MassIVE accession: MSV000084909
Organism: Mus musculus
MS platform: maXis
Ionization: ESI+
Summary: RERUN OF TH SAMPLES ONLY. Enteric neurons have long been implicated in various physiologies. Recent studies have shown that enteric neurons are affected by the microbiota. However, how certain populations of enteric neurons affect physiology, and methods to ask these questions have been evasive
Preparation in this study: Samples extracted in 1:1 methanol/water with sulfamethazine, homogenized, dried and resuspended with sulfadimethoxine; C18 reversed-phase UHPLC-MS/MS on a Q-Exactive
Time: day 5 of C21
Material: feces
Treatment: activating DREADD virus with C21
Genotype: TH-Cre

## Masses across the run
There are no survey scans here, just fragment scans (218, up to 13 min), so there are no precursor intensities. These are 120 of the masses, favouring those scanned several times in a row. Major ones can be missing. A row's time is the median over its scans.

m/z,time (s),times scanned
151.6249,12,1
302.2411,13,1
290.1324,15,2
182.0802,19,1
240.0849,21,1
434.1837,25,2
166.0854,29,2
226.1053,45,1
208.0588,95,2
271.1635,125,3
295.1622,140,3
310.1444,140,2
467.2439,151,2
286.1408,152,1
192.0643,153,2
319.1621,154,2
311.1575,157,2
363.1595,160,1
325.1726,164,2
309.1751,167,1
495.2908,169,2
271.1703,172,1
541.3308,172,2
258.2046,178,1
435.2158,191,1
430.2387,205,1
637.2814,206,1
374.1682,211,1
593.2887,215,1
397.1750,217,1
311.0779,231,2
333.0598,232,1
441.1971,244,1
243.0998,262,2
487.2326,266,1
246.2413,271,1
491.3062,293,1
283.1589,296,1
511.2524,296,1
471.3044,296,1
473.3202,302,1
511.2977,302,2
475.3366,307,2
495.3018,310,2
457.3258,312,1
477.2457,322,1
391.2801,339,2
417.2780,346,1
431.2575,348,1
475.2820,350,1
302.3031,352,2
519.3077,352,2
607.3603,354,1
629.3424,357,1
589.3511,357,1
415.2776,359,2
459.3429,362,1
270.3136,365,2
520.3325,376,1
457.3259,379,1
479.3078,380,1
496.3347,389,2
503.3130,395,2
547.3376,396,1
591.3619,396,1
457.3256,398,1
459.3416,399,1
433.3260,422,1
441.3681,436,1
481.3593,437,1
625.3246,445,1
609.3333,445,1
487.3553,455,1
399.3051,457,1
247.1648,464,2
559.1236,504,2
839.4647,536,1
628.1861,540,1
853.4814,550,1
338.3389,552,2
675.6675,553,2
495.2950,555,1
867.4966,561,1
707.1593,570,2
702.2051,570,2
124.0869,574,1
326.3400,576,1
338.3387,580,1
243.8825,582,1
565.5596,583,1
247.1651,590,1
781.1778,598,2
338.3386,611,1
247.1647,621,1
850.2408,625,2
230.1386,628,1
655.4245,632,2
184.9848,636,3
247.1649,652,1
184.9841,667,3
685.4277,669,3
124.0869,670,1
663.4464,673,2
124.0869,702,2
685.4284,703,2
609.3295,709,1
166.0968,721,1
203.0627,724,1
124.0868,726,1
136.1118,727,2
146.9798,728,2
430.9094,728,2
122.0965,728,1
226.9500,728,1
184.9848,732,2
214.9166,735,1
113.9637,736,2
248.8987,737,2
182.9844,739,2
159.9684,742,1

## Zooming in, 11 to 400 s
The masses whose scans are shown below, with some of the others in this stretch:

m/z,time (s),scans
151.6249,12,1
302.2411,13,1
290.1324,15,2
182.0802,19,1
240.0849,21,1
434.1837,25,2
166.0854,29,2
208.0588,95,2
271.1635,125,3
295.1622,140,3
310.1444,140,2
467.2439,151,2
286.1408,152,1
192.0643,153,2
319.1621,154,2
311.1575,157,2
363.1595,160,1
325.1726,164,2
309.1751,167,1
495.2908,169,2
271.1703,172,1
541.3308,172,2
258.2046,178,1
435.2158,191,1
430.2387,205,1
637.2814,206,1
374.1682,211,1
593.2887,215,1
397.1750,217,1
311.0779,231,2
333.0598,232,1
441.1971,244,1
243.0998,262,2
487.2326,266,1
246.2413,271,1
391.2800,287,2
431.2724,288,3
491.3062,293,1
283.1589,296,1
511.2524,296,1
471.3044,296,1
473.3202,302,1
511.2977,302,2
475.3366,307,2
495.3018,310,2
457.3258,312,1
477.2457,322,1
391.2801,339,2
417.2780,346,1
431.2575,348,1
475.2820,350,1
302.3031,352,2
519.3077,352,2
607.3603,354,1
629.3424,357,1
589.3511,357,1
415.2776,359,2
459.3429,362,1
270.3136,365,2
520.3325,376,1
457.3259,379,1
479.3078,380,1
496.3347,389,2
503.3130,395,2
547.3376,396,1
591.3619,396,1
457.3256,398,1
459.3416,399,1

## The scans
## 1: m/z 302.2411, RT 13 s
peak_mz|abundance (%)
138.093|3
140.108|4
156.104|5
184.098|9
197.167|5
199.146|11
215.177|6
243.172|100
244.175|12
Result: Tentative composition C15H32N3O3+.
Peaks:
  156.104 C8H14NO2+ (loss of C7H18N2O)
  197.167 C11H21N2O+ (loss of C4H11NO2)
  199.146 C10H19N2O2+ (loss of C5H13NO)
  215.177 C11H23N2O2+ (loss of C4H9NO)
  243.172 C12H23N2O3+ (loss of C3H9N)

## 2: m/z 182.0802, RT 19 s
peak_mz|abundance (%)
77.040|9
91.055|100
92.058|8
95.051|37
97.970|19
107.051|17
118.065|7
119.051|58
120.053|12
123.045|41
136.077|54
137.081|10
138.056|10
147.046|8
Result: [M+H]+ of C9H11NO3, probably Tyrosine, NC(Cc1ccc(O)cc1)C(=O)O. Likely class: Carboxylic acids and derivatives.
Peaks:
  77.040 C6H5+ phenyl
  91.055 C7H7+ benzyl/tropylium
  95.051 C6H7O+ (piece *c1ccc(O)cc1)
  107.051 C7H7O+ hydroxybenzyl
  118.065 C8H8N+ (loss of CH2O2 + H2O)
  119.051 C8H7O+ (loss of CH5NO2)
  123.045 C7H7O2+ (loss of C2H5NO)
  136.077 C8H10NO+ tyrosine immonium
  138.056 C7H8NO2+ (loss of C2H4O)
  147.046 C9H7O2+ (loss of H2O + NH3)
Chance of each structure for C9H11NO3 [M+H]+:
  Tyrosine, NC(Cc1ccc(O)cc1)C(=O)O (0.89)
  something else (0.11)

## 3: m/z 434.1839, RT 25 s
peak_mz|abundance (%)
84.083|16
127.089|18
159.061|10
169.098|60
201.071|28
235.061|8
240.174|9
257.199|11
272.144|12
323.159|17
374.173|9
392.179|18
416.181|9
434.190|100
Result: Tentative composition C17H32N5O4S2+. This scan alone may not settle the call.
Peaks:
  84.083 C5H10N+
  127.089 C6H11N2O+
  159.061 C6H11N2OS+
  169.098 C8H13N2O2+
  240.174 C12H22N3O2+ (loss of C5H10N2O2S2)
  374.173 C15H28N5O2S2+ (loss of C2H4O2)
  392.179 C15H30N5O3S2+ (loss of C2H2O)
  416.181 C17H30N5O3S2+ (loss of H2O)
  434.190 precursor

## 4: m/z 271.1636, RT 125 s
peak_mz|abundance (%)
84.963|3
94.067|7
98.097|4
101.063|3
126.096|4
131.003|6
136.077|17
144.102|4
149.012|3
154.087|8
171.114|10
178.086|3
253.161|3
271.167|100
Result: Tentative composition C13H23N2O4+. This scan alone may not settle the call.
Peaks:
  94.067 C6H8N+ (loss of C7H15NO4)
  98.097 C6H12N+ (loss of C7H11NO4)
  136.077 C8H10NO+ (loss of C5H13NO3)
  144.102 C7H14NO2+ (loss of C6H9NO2)
  154.087 C8H12NO2+ (loss of C5H11NO2)
  171.114 C8H15N2O2+ (loss of C5H8O2)
  178.086 C10H12NO2+
  271.167 precursor

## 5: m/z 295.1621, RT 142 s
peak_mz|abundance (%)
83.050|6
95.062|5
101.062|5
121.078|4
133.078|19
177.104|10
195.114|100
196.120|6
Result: Tentative composition C15H23N2O4+.
Peaks:
  83.050 C5H7O+
  95.062 C5H7N2+
  101.062 C5H9O2+ (loss of C10H14N2O2)
  121.078 C7H9N2+ (loss of C8H14O4)
  133.078 C8H9N2+ (loss of C7H14O4)
  177.104 C10H13N2O+ (loss of C5H10O3)
  195.114 C10H15N2O2+ (loss of C5H8O2)

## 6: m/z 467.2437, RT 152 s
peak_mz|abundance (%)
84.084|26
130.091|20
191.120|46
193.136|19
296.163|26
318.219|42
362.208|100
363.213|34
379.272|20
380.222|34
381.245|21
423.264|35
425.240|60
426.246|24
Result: Tentative composition C22H35N4O7+.
Peaks:
  191.120 C11H15N2O+
  193.136 C11H17N2O+
  296.163 C14H22N3O4+ (loss of C8H13NO3)
  318.219 C18H28N3O2+ (loss of C4H7NO5)
  379.272 C20H35N4O3+ (loss of C2O4)
  380.222 C19H30N3O5+ (loss of C3H5NO2)
  381.245 C20H33N2O5+ (loss of C2H2N2O2)
  423.264 C21H35N4O5+ (loss of CO2)
  425.240 C20H33N4O6+ (loss of C2H2O)
Chance of each structure for C22H34N4O7 [M+H]+:
  CC(=O)NC(CCCCN=c1ccn(CCCCC(NC(C)=O)C(=O)O)c(C)c1O)C(=O)O (0.23)
  something else (0.77)

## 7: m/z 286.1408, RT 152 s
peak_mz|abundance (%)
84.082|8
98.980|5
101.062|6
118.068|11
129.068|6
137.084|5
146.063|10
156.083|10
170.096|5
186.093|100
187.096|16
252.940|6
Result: Tentative composition C17H20NO3+.
Peaks:
  84.082 C5H10N+
  101.062 C5H9O2+ (loss of C12H11NO)
  118.068 C8H8N+ (loss of C9H12O3)
  146.063 C9H8NO+ (loss of C8H12O2)
  156.083 C11H10N+ (loss of C6H10O3)
  170.096 C12H12N+ (loss of C5H8O3)
  186.093 C12H12NO+ (loss of C5H8O2)

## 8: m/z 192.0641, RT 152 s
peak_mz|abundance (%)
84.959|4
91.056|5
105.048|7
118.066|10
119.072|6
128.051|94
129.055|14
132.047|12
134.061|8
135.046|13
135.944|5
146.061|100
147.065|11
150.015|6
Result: [M+H]+ of C10H9NO3, probably (2-oxo-2,3-dihydro-1H-indol-3-yl)acetic acid, O=C(O)CC1C(O)=Nc2ccccc21. Likely class: Indoles and derivatives.
Peaks:
  91.056 C7H7+ benzyl/tropylium
  118.066 C8H8N+ (loss of C2H2O3)
  128.051 C9H6N+ (loss of CH2O2 + H2O)
  132.047 C8H6NO+ (piece *C1C(O)=Nc2ccccc21)
  134.061 C8H8NO+ (piece *C1C(O)=Nc2ccccc21)
  135.046 C8H7O2+ (loss of C2H3NO)
  146.061 C9H8NO+ (loss of CH2O2)
Chance of each structure for C10H9NO3 [M+H]+:
  (2-oxo-2,3-dihydro-1H-indol-3-yl)acetic acid, O=C(O)CC1C(O)=Nc2ccccc21 (0.86)
  something else (0.14)

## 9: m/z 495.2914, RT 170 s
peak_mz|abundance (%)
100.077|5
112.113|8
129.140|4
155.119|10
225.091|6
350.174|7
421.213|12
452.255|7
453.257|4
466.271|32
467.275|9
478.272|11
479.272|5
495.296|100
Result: Likely formula C28H38N4O4 ([M+H]+, ion C28H39N4O4+). Likely class: Macrolactams.
Peaks:
  100.077 C5H10NO+
  112.113 C7H14N+
  129.140 C7H17N2+
  155.119 C8H15N2O+
  350.174 C22H24NO3+ (loss of C6H15N3O)
  421.213 C25H29N2O4+ (loss of C3H10N2)
  452.255 C26H34N3O4+ (loss of C2H5N)
  466.271 C27H36N3O4+ (loss of CH3N)
  478.272 C28H36N3O4+ (loss of NH3)
  479.272 C27H35N4O4+ (loss of CH4)
  495.296 precursor
Chance of each structure for C28H38N4O4 [M+H]+:
  O=C1CC2NCCCNCCCCN(CCCN1)C(=O)CCc1ccc(O)c(c1)Oc1ccc2cc1 (in silico) (0.17)
  something else (0.83)

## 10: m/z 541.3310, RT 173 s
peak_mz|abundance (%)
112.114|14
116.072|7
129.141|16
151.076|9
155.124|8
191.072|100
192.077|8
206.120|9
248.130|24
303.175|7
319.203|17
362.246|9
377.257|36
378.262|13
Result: Likely formula C30H44N4O5 ([M+H]+, ion C30H45N4O5+).
Peaks:
  112.114 C7H14N+
  116.072 C5H10NO2+
  129.141 C7H17N2+
  151.076 C9H11O2+
  191.072 C11H11O3+
  206.120 C12H16NO2+
  248.130 C14H18NO3+
  362.246 C20H32N3O3+ (loss of C10H13NO2)
  377.257 C20H33N4O3+ (loss of C10H12O2)

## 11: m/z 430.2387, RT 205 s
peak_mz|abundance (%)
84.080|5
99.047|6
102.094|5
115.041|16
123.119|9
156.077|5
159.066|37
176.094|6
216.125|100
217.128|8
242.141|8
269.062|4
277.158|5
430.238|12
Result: [M+H]+ of C21H35NO8, probably COC(=O)CCC(=O)OCCN1C(C)(C)CC(OC(=O)CCC(=O)OC)CC1(C)C. Likely class: Carboxylic acids and derivatives.
Peaks:
  99.047 C5H7O2+
  115.041 C5H7O3+ (piece *C(=O)CCC(=O)OC)
  123.119 C9H15+
  159.066 C7H11O4+ (piece *CCOC(=O)CCC(=O)OC)
  176.094 C7H14NO4+
  216.125 C10H18NO4+
  242.141 C12H20NO4+ (loss of C9H16O4)
Chance of each structure for C21H35NO8 [M+H]+:
  COC(=O)CCC(=O)OCCN1C(C)(C)CC(OC(=O)CCC(=O)OC)CC1(C)C (0.78)
  something else (0.22)

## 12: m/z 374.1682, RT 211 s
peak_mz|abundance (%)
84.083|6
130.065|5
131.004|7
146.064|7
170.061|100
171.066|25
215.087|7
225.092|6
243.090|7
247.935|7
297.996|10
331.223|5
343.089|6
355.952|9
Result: Tentative composition C19H24N3O5+.
Peaks:
  84.083 C5H10N+
  130.065 C9H8N+
  170.061 C11H8NO+
  215.087 C17H11+

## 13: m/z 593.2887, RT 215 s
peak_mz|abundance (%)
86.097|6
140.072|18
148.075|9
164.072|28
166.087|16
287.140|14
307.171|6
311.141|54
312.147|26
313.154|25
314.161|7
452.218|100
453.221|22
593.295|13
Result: Likely formula C32H40N4O7 ([M+H]+, ion C32H41N4O7+). Likely class: Tetrapyrroles and derivatives.
Peaks:
  86.097 C5H12N+
  140.072 C7H10NO2+
  164.072 C9H10NO2+
  166.087 C9H12NO2+
  312.147 C15H22NO6+
  452.218 C25H30N3O5+ (loss of C7H11NO2)

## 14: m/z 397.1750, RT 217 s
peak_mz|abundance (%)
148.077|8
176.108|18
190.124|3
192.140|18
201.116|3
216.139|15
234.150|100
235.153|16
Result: Tentative composition C19H29N2O5S+. This scan alone may not settle the call.
Peaks:
  148.077 C9H10NO+
  176.108 C11H14NO+
  192.140 C12H18NO+
  216.139 C14H18NO+ (loss of C5H11NO4S)
  234.150 C14H20NO2+ (loss of C5H9NO3S)

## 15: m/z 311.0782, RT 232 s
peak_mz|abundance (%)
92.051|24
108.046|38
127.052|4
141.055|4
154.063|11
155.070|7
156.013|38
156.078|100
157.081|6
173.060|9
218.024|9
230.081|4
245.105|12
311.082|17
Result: [M+H]+ of C12H14N4O4S, probably Sulfadimethoxine, COc1cc(NS(=O)(=O)c2ccc(N)cc2)nc(OC)n1. Likely class: Benzene and substituted derivatives.
Peaks:
  92.051 C6H6N+ (piece *c1ccc(N)cc1)
  108.046 C6H6NO+
  127.052 C5H7N2O2+ (loss of C7H8N2O2S)
  154.063 C6H8N3O2+ (piece *Nc1cc(OC)nc(OC)n1)
  156.013 C6H6NO2S+ (piece *S(=O)(=O)c1ccc(N)cc1)
  156.078 C6H10N3O2+ (piece *Nc1cc(OC)nc(OC)n1)
  245.105 C12H13N4O2+ (loss of H2O2S)
  311.082 precursor
Chance of each structure for C12H14N4O4S [M+H]+:
  Sulfadimethoxine, COc1cc(NS(=O)(=O)c2ccc(N)cc2)nc(OC)n1 (0.79)
  sulphamoprine, COc1cc(OC)nc(NS(=O)(=O)c2ccc(N)cc2)n1 (0.09)
  Sulfadoxine, COc1ncnc(NS(=O)(=O)c2ccc(N)cc2)c1OC (0.05)
  something else (0.07)

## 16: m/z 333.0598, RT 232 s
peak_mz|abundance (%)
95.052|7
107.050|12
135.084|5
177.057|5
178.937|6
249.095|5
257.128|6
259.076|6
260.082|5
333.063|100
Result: Elutes with scan 15, and the two masses fit one molecule, C12H14N4O4S, as [M+H]+ there and [M+Na]+ here. The ion is then C12H14N4NaO4S+.

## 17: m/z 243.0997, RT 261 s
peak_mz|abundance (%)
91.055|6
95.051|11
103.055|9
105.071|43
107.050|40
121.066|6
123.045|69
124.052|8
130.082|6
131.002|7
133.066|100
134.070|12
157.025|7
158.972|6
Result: [M+H]+ of C15H14O3, probably Equol, Oc1ccc(C2COc3cc(O)ccc3C2)cc1. Likely class: Isoflavonoids.
Peaks:
  91.055 C7H7+ benzyl/tropylium
  95.051 C6H7O+ (piece *c1ccc(O)cc1)
  103.055 C8H7+ (loss of C7H8O3)
  105.071 C8H9+ (loss of C7H6O3)
  107.050 C7H7O+ hydroxybenzyl
  121.066 C8H9O+ (loss of C7H6O2)
  123.045 C7H7O2+ (loss of C8H8O)
  133.066 C9H9O+ (loss of C6H6O2)
Chance of each structure for C15H14O3 [M+H]+:
  Equol, Oc1ccc(C2COc3cc(O)ccc3C2)cc1 (0.87)
  something else (0.13)

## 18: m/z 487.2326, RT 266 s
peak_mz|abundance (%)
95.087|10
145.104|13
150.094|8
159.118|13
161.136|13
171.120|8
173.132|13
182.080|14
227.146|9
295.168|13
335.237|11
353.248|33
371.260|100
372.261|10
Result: Tentative composition C24H39O8S+. This ion alone may not settle the call.

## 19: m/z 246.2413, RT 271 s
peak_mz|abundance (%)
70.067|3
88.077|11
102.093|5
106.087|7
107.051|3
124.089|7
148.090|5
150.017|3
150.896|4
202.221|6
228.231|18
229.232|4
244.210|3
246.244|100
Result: Composition C14H32NO2+; not identified further.

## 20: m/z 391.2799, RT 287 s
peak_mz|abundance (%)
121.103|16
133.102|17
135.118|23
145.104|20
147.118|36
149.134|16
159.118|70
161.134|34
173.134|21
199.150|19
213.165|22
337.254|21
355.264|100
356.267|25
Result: Likely formula C24H38O4 ([M+H]+, ion C24H39O4+). Likely class: Steroids and steroid derivatives.
Peaks:
  121.103 C9H13+
  133.102 C10H13+
  135.118 C10H15+
  145.104 C11H13+
  147.118 C11H15+
  149.134 C11H17+
  159.118 C12H15+
  161.134 C12H17+
  173.134 C13H17+
  199.150 C15H19+ (loss of C9H20O4)
  213.165 C16H21+ (loss of C8H18O4)
  337.254 C24H33O+ (loss of 3 H2O)
  355.264 C24H35O2+ (loss of 2 H2O)
Chance of each structure:
  CC(CCC(=O)O)C1CCC2C3CC(=O)C4CC(O)CCC4(C)C3CCC12C as [M+H]+ (0.16)
  3beta,7beta-Dihydroxychol-5-en-24-oic Acid, CC(CCC(=O)O)C1CCC2C3C(O)C=C4CC(O)CCC4(C)C3CCC12C as [M+H]+ (0.06)
  Muricholic acid, CC(CCC(=O)O)C1CCC2C3C(O)C(O)C4CC(O)CCC4(C)C3CCC12C as [M+H-H2O]+ (0.04)
  12alpha-hydroxy-3-oxo-5beta-cholan-24-oate, CC(CCC(=O)O)C1CCC2C3CCC4CC(=O)CCC4(C)C3CC(O)C12C as [M+H]+ (0.04)
  something else (0.70)

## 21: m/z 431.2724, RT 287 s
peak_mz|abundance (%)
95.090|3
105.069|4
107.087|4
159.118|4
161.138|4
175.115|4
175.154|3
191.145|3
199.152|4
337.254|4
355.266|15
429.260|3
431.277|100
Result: Tentative composition C24H40NaO5+. This scan alone may not settle the call.
Peaks:
  107.087 C8H11+
  159.118 C12H15+
  175.115 C12H15O+
  191.145 C13H19O+
  199.152 C15H19+
  431.277 precursor

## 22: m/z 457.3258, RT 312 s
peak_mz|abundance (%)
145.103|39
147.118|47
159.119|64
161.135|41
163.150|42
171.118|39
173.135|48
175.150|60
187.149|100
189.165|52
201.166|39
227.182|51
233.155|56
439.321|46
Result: Likely formula C29H44O4 ([M+H]+, ion C29H45O4+).
Peaks:
  145.103 C11H13+
  147.118 C11H15+
  159.119 C12H15+
  161.135 C12H17+
  163.150 C12H19+
  171.118 C13H15+
  173.135 C13H17+
  175.150 C13H19+
  187.149 C14H19+
  189.165 C14H21+
  201.166 C15H21+
  227.182 C17H23+
  233.155 C15H21O2+
  439.321 C29H43O3+ (loss of H2O)
Chance of each structure for C29H44O4 [M+H]+:
  30-Norhederagenin, C=C1CCC2(C(=O)O)CCC3(C)C(=CCC4C5(C)CCC(O)C(C)(CO)C5CCC43C)C2C1 (0.17)
  something else (0.83)

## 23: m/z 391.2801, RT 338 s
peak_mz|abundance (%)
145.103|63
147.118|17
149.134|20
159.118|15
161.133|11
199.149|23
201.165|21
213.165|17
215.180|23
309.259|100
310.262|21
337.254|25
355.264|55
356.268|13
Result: Likely formula C24H38O4 ([M+H]+, ion C24H39O4+). Likely class: Steroids and steroid derivatives.
Peaks:
  145.103 C11H13+
  147.118 C11H15+
  149.134 C11H17+
  159.118 C12H15+
  161.133 C12H17+
  199.149 C15H19+ (loss of C9H20O4)
  201.165 C15H21+ (loss of C9H18O4)
  213.165 C16H21+ (loss of C8H18O4)
  215.180 C16H23+ (loss of C8H16O4)
  309.259 C23H33+
  337.254 C24H33O+ (loss of 3 H2O)
  355.264 C24H35O2+ (loss of 2 H2O)

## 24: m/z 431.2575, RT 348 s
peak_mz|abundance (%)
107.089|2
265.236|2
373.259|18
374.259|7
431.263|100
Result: Likely formula C20H40O8 ([M+Na]+, ion C20H40NaO8+). This scan alone may not settle the call.
Chance of each structure for C20H40O8 [M+Na]+:
  CCCCCCCCOCCOCCOCCOCCOCCOCC(=O)O (0.37)
  something else (0.63)

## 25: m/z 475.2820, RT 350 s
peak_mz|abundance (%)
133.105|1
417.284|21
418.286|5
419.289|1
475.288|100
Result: Tentative composition C22H44NaO9+. This scan alone may not settle the call.
Chance of each structure for C22H44O9 [M+Na]+:
  CCCCCCCCOCCOCCOCCOCCOCCOCCOCC(=O)O (0.29)
  something else (0.71)

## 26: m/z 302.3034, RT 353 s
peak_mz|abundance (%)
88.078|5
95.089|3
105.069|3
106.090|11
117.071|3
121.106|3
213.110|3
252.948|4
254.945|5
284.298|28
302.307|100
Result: Composition C18H40NO2+; not identified further. This scan alone may not settle the call.

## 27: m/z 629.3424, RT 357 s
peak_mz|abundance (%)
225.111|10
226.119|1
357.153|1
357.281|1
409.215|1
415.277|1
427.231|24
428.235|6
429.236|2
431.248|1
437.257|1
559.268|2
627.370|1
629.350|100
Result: Tentative composition C30H54NaO12+.
Peaks:
  225.111 C10H18NaO4+
  357.281 C22H38NaO2+
  409.215 C18H33O10+
  427.231 C20H36NaO8+
  629.350 precursor

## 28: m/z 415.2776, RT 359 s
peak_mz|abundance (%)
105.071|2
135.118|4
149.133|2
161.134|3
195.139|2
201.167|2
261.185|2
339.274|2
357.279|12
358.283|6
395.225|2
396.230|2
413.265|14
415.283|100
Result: Composition C24H40NaO4+; not identified further. Likely class: Steroids and steroid derivatives.
Peaks:
  105.071 C8H9+
  135.118 C10H15+
  161.134 C12H17+
  201.167 C15H21+
  339.274 C24H35O+
  415.283 precursor

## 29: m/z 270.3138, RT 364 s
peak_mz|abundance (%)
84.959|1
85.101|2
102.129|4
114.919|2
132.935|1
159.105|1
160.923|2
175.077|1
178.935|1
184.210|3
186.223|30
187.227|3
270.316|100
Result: Tentative composition C18H40N+. This scan alone may not settle the call.
Peaks:
  85.101 C6H13+ (loss of C12H27N)
  102.129 C6H16N+ (loss of C12H24)
  186.223 C12H28N+ (loss of C6H12)
  270.316 precursor

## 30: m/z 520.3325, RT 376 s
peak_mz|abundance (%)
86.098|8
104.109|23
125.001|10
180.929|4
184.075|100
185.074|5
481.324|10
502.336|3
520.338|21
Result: A weak lead: LPC 18:2, C26H50NO7P, [M+H]+.
Peaks:
  86.098 C5H12N+
  104.109 C5H14NO+
  125.001 C2H6O4P+
  184.075 C5H15NO4P+

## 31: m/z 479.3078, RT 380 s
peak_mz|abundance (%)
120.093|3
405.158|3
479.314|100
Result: Likely formula C29H44O4 ([M+Na]+, ion C29H44NaO4+). This ion alone may not settle the call.

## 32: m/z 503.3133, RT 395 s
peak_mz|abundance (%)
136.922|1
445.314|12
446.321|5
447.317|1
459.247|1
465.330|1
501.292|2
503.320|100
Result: Tentative composition C24H48NaO9+.
Peaks:
  445.314 C22H46NaO7+ (loss of C2H2O2)
  503.320 precursor
Chance of each structure for C24H48O9 [M+Na]+:
  CCCCCCCCCCOCCOCCOCCOCCOCCOCCOCC(=O)O (0.43)
  something else (0.57)

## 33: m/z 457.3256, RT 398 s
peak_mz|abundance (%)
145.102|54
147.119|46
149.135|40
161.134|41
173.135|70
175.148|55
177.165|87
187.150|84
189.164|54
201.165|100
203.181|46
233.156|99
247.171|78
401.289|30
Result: Likely formula C29H44O4 ([M+H]+, ion C29H45O4+).
Peaks:
  145.102 C11H13+
  147.119 C11H15+
  149.135 C11H17+
  161.134 C12H17+
  173.135 C13H17+
  175.148 C13H19+
  177.165 C13H21+
  187.150 C14H19+
  189.164 C14H21+
  201.165 C15H21+
  203.181 C15H23+
  233.156 C15H21O2+
  247.171 C16H23O2+
Chance of each structure for C29H44O4 [M+H]+:
  30-Norhederagenin, C=C1CCC2(C(=O)O)CCC3(C)C(=CCC4C5(C)CCC(O)C(C)(CO)C5CCC43C)C2C1 (0.18)
  CC1CCCC2(C(=O)O)CCC3(C)C(=CCC4C5(C)CC(O)C(=O)C(C)(C)C5CCC43C)C12 (0.04)
  something else (0.78)

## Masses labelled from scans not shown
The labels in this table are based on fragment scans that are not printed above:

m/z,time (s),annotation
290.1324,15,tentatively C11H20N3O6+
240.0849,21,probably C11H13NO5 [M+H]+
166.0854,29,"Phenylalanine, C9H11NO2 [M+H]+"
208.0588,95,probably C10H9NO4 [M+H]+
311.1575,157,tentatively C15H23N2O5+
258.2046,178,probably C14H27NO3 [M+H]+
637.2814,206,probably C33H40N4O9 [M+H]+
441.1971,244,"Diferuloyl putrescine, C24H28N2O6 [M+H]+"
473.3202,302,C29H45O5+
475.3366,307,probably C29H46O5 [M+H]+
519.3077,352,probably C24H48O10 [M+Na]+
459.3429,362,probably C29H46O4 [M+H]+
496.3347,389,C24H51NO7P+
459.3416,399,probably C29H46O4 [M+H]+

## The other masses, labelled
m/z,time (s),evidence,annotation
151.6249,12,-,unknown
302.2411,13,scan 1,tentatively C15H32N3O3+
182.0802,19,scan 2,"likely Tyrosine, C9H11NO3 [M+H]+"
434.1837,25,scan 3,tentatively C17H32N5O4S2+
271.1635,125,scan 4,tentatively C13H23N2O4+
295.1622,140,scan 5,tentatively C15H23N2O4+
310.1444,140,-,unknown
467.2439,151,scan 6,tentatively C22H35N4O7+
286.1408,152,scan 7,tentatively C17H20NO3+
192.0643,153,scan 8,"likely (2-oxo-2,3-dihydro-1H-indol-3-yl)acetic acid, C10H9NO3 [M+H]+"
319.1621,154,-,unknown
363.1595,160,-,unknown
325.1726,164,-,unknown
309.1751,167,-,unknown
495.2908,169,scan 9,probably C28H38N4O4 [M+H]+
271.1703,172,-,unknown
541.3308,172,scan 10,probably C30H44N4O5 [M+H]+
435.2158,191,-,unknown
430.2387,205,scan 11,"likely COC(=O)CCC(=O)OCCN1C(C)(C)CC(OC(=O)CCC(=O)OC)CC1(C)C, C21H35NO8 [M+H]+, usually a lab contaminant"
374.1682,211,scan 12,tentatively C19H24N3O5+
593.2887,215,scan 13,probably C32H40N4O7 [M+H]+
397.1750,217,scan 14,tentatively C19H29N2O5S+
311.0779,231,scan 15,"likely Sulfadimethoxine, C12H14N4O4S [M+H]+, often an added standard"
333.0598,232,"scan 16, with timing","probably [M+Na]+ of the molecule that gives 311.0779 (likely Sulfadimethoxine), often an added standard"
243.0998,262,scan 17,"likely Equol, C15H14O3 [M+H]+"
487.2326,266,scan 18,tentatively C24H39O8S+
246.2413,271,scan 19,probably C14H32NO2+
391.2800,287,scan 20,probably C24H38O4 [M+H]+
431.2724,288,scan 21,tentatively C24H40NaO5+
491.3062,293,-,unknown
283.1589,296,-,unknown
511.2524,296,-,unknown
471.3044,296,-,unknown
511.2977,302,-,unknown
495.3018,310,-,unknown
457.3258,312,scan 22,probably C29H44O4 [M+H]+
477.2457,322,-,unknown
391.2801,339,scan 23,probably C24H38O4 [M+H]+
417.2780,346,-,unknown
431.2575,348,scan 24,probably C20H40O8 [M+Na]+
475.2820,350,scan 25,tentatively C22H44NaO9+
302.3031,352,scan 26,probably C18H40NO2+
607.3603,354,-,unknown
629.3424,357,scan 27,tentatively C30H54NaO12+
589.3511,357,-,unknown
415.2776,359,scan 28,C24H40NaO4+
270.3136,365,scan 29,tentatively C18H40N+
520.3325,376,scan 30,"tentatively LPC 18:2, C26H50NO7P [M+H]+"
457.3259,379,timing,probably [M+H]+ of the molecule that gives 479.3078 (C29H44O4)
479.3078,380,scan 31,probably C29H44O4 [M+Na]+
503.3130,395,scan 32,tentatively C24H48NaO9+
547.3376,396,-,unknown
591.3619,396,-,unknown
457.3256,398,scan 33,probably C29H44O4 [M+H]+

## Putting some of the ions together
- At 231 s, 2 masses probably come from one molecule, likely Sulfadimethoxine (C12H14N4O4S), often an added standard: 311.0779 [M+H]+ and 333.0598 [M+Na]+.
- At 380 s, 2 masses probably come from one molecule, C29H44O4: 479.3078 [M+Na]+ and 457.3259 [M+H]+.